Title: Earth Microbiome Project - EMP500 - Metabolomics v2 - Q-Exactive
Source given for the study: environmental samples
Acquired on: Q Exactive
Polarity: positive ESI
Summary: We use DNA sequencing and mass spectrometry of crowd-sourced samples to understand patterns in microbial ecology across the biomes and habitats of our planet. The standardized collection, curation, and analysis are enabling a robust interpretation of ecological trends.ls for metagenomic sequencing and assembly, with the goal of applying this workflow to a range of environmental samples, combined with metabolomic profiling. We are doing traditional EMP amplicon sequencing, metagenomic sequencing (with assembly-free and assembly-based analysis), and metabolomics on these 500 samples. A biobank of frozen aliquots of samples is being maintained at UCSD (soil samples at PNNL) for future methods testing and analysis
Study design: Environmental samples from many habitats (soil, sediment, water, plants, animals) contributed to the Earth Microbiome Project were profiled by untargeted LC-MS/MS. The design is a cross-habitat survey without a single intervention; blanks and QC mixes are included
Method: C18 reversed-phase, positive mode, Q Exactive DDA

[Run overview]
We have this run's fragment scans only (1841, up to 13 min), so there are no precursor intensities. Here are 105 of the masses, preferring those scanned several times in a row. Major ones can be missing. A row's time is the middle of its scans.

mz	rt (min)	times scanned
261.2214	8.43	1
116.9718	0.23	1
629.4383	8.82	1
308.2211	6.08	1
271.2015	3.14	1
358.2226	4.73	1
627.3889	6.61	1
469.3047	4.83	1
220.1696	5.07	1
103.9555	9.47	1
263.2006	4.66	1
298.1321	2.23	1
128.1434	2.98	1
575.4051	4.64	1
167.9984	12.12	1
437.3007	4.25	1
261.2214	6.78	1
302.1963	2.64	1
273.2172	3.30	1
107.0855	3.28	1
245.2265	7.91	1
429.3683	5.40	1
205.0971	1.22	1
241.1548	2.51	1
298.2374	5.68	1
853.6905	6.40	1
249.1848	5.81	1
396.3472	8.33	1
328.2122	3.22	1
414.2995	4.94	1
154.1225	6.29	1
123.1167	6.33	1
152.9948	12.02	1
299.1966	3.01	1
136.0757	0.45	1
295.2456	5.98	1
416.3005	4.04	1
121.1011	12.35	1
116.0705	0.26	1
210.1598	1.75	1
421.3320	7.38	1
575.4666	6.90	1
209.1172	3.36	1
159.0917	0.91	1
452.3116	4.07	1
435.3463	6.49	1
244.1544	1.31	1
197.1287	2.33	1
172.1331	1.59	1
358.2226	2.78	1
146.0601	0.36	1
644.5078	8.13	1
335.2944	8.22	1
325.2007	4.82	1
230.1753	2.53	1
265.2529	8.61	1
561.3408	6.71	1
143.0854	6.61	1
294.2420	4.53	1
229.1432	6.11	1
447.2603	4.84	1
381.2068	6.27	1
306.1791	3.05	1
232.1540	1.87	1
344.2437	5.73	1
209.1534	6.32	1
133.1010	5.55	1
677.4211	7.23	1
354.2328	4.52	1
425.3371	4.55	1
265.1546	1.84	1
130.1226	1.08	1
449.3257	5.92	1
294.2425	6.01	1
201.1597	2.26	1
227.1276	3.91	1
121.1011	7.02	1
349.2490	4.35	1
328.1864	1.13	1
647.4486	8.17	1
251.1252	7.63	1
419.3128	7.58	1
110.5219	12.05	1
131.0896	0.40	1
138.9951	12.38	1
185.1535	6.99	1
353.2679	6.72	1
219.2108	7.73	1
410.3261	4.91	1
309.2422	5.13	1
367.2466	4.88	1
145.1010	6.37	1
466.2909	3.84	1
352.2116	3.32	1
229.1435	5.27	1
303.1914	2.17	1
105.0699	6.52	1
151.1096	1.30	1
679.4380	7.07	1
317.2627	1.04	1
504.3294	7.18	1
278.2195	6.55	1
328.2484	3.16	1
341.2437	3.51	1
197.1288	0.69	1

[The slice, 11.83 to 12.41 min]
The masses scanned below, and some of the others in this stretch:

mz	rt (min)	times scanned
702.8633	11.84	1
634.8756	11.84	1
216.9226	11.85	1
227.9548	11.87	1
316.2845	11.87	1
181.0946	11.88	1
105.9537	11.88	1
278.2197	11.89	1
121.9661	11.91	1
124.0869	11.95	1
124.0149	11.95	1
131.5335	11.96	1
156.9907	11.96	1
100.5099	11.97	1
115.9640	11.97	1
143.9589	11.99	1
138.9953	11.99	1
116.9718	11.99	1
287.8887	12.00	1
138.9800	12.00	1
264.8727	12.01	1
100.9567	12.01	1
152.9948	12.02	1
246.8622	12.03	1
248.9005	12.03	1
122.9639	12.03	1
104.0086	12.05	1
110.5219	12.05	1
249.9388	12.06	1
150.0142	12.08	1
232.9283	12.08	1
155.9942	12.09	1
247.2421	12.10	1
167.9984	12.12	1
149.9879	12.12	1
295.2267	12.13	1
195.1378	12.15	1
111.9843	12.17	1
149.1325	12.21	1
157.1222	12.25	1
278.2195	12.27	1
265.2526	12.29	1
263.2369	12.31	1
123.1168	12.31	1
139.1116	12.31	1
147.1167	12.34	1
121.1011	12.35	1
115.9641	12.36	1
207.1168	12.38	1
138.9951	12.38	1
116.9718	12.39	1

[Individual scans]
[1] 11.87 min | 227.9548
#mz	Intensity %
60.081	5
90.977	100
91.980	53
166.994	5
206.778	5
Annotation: Reads as inorganic or metal-containing ion. This scan alone may not settle the call. Confidence 0.78.

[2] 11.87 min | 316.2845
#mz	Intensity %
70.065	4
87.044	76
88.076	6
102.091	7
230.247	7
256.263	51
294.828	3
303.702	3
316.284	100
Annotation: Likely formula C18H37NO3 ([M+H]+, ion C18H38NO3+). Confidence 0.81.
Assigned peaks:
  m/z 70.065 C4H8N+
  m/z 87.044 C4H7O2+
  m/z 88.076 C4H10NO+
  m/z 102.091 C5H12NO+
  m/z 256.263 C16H34NO+ loss of C2H4O2
  m/z 316.284 C18H38NO3+ precursor
Ranked candidates for C18H37NO3 [M+H]+:
  2-[dodecyl(2-hydroxyethyl)amino]ethyl acetate, CCCCCCCCCCCCN(CCO)CCOC(C)=O, p=0.57
  other, p=0.43

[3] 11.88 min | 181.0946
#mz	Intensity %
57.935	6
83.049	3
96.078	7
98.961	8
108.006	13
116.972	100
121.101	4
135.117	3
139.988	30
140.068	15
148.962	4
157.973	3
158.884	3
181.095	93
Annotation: Ion formula probably C7H14N2NaO2+. Some main peaks are unassigned, so the spectrum may be mixed.

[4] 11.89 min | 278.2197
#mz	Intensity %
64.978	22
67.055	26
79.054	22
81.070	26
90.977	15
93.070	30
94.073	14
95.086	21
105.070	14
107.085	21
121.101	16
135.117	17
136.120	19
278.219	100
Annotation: Tentatively the lipid FA 18:3;O (C18H30O3, [M+H-H2O]+). What was isolated is the M+1 isotope of that ion. Confidence 0.66.

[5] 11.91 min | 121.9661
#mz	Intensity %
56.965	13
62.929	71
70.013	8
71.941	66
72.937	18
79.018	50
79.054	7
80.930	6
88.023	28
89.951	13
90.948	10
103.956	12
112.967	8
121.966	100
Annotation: Reads as inorganic or metal-containing ion. Confidence 0.80.

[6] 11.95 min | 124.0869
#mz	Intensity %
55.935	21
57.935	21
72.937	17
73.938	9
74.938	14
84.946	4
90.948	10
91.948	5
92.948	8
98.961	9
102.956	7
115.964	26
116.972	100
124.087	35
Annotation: Reads as inorganic or metal-containing ion. Confidence 0.80.

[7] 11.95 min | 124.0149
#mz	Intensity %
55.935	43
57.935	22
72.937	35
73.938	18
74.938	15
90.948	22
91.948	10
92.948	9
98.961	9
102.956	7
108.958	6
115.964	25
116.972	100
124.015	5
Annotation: Reads as inorganic or metal-containing ion. Confidence 0.80.

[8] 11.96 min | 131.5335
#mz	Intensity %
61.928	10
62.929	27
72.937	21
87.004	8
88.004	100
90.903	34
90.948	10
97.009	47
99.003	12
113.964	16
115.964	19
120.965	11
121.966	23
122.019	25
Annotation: Reads as inorganic or metal-containing ion. This scan alone may not settle the call. Confidence 0.78.

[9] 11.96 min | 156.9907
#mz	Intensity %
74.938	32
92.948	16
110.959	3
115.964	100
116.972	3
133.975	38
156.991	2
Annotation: Reads as inorganic or metal-containing ion. Confidence 0.80.

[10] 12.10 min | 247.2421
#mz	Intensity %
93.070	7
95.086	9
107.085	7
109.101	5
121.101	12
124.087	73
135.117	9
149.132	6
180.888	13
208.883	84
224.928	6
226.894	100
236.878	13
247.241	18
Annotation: Ion formula probably C18H31+. Some main peaks are unassigned, so the spectrum may be mixed.

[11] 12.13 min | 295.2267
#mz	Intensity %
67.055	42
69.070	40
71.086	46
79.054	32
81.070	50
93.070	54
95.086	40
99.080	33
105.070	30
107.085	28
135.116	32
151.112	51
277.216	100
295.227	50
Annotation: Tentatively the lipid FA 18:3;O (C18H30O3, [M+H]+). Confidence 0.55.
Assigned peaks:
  m/z 67.055 C5H7+
  m/z 69.070 C5H9+
  m/z 71.086 C5H11+
  m/z 79.054 C6H7+
  m/z 81.070 C6H9+
  m/z 93.070 C7H9+
  m/z 95.086 C7H11+
  m/z 99.080 C6H11O+ loss of C12H20O2
  m/z 105.070 C8H9+ loss of C10H22O3
  m/z 107.085 C8H11+ loss of C10H20O3
  m/z 135.116 C10H15+ loss of C8H16O3
  m/z 151.112 C10H15O+ loss of C8H16O2
  m/z 277.216 C18H29O2+ loss of H2O
  m/z 295.227 C18H31O3+ precursor

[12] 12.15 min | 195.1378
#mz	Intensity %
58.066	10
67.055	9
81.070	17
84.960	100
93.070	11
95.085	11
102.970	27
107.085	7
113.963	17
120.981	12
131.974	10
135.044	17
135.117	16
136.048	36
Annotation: The ion is C12H19O2+. Some main peaks are unassigned, so the spectrum may be mixed.

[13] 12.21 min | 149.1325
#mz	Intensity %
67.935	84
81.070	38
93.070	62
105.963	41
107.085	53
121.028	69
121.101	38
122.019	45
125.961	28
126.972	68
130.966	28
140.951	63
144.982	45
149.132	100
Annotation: Ion formula probably C11H17+.

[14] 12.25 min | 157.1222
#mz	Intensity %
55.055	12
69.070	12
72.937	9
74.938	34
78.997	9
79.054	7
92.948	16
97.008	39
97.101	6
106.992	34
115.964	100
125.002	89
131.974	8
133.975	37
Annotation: Ion formula probably C9H17O2+. This ion alone may not settle the call. Some main peaks are unassigned, so the spectrum may be mixed.

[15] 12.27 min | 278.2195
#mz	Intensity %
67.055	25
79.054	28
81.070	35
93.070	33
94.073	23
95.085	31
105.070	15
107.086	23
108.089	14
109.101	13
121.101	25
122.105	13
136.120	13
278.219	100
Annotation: Tentatively the lipid FA 18:3;O (C18H30O3, [M+H-H2O]+). What was isolated is the M+1 isotope of that ion. Confidence 0.67.

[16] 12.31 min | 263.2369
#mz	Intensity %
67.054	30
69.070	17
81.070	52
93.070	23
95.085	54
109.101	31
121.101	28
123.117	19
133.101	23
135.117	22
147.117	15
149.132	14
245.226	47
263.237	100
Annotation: The ion is C18H31O+. Confidence 1.00.
Assigned peaks:
  m/z 67.054 C5H7+ loss of C13H24O
  m/z 69.070 C5H9+ loss of C13H22O
  m/z 81.070 C6H9+ loss of C12H22O
  m/z 93.070 C7H9+ loss of C11H22O
  m/z 95.085 C7H11+ loss of C11H20O
  m/z 109.101 C8H13+ loss of C10H18O
  m/z 123.117 C9H15+ loss of C9H16O
  m/z 135.117 C10H15+ loss of C8H16O
  m/z 147.117 C11H15+ loss of C7H16O
  m/z 149.132 C11H17+ loss of C7H14O
  m/z 245.226 C18H29+ loss of H2O
  m/z 263.237 C18H31O+ precursor

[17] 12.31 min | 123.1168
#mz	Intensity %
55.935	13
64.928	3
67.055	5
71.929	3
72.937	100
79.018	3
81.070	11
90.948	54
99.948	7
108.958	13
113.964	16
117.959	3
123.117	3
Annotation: Ion formula probably C9H15+. The call may need more than this one scan. Some main peaks are unassigned, so the spectrum may be mixed.

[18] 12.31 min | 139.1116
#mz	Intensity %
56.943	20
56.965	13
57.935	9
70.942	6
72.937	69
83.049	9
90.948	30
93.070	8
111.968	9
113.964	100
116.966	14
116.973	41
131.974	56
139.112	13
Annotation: Ion formula probably C9H15O+. Some main peaks are unassigned, so the spectrum may be mixed.

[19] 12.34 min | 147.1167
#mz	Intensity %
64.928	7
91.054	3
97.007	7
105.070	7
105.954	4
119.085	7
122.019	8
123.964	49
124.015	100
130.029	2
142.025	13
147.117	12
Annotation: The ion is C11H15+. Possibly formed in the source. Some main peaks are unassigned, so the spectrum may be mixed.

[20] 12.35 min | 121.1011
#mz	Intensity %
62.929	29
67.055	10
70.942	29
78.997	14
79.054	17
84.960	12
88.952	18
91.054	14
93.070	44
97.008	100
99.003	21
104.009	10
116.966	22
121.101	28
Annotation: Ion formula probably C9H13+. This ion alone may not settle the call. Some main peaks are unassigned, so the spectrum may be mixed.

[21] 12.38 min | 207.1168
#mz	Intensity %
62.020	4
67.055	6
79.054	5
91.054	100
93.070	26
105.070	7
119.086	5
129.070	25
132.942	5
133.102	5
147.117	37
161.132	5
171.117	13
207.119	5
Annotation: The ion is C16H15+. Confidence 0.99.
Assigned peaks:
  m/z 67.055 C5H7+ loss of C11H8
  m/z 79.054 C6H7+ loss of C10H8
  m/z 91.054 C7H7+ loss of C9H8
  m/z 93.070 C7H9+ loss of C9H6
  m/z 105.070 C8H9+ loss of C8H6
  m/z 119.086 C9H11+ loss of C7H4
  m/z 129.070 C10H9+ loss of C6H6
  m/z 207.119 C16H15+ precursor

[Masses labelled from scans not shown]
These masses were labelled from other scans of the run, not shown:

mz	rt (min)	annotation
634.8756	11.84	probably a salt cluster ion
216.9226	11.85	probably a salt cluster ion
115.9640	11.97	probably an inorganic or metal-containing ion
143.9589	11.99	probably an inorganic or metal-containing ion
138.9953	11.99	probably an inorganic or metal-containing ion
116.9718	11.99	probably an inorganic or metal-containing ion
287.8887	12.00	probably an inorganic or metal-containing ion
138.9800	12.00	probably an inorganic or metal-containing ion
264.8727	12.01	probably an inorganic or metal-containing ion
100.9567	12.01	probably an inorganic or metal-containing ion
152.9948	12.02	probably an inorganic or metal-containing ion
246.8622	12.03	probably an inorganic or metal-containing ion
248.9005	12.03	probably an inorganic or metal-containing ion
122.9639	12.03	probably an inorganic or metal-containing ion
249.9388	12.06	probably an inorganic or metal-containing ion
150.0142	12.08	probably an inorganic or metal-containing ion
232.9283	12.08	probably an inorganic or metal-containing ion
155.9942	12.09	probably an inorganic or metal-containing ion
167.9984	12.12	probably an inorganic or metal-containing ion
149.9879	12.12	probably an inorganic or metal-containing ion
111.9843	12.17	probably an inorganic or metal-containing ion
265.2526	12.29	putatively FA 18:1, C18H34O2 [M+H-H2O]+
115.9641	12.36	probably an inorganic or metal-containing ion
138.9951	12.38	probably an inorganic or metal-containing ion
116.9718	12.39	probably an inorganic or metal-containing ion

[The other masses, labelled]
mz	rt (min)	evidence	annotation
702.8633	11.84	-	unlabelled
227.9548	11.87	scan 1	probably an inorganic or metal-containing ion
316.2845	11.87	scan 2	probably C18H37NO3 [M+H]+
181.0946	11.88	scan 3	tentatively C7H14N2NaO2+ (the spectrum may be mixed)
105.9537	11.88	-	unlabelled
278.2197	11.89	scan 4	perhaps an isotope peak of C18H29O2+
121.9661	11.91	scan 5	probably an inorganic or metal-containing ion
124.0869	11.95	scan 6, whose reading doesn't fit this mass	unlabelled
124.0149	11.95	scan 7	probably an inorganic or metal-containing ion
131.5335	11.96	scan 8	probably an inorganic or metal-containing ion
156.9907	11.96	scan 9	probably an inorganic or metal-containing ion
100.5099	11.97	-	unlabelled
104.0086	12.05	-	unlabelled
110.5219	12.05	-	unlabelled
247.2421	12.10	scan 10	tentatively C18H31+ (the spectrum may be mixed)
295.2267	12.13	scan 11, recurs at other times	tentatively FA 18:3;O, C18H30O3 [M+H]+ (perhaps background, or a peak's tail)
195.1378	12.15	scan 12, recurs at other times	probably C12H19O2+ (the spectrum may be mixed) (perhaps background, or a peak's tail)
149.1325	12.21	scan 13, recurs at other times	tentatively C11H17+ (perhaps background, or a peak's tail)
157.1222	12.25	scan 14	tentatively C9H17O2+ (the spectrum may be mixed)
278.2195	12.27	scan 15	perhaps an isotope peak of C18H29O2+
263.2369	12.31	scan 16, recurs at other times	C18H31O+ (perhaps background, or a peak's tail)
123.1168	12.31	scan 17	tentatively C9H15+ (the spectrum may be mixed)
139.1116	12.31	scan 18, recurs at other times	tentatively C9H15O+ (the spectrum may be mixed) (perhaps background, or a peak's tail)
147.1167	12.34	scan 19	probably C11H15+ (the spectrum may be mixed)
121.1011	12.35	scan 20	tentatively C9H13+ (the spectrum may be mixed)
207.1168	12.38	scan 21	C16H15+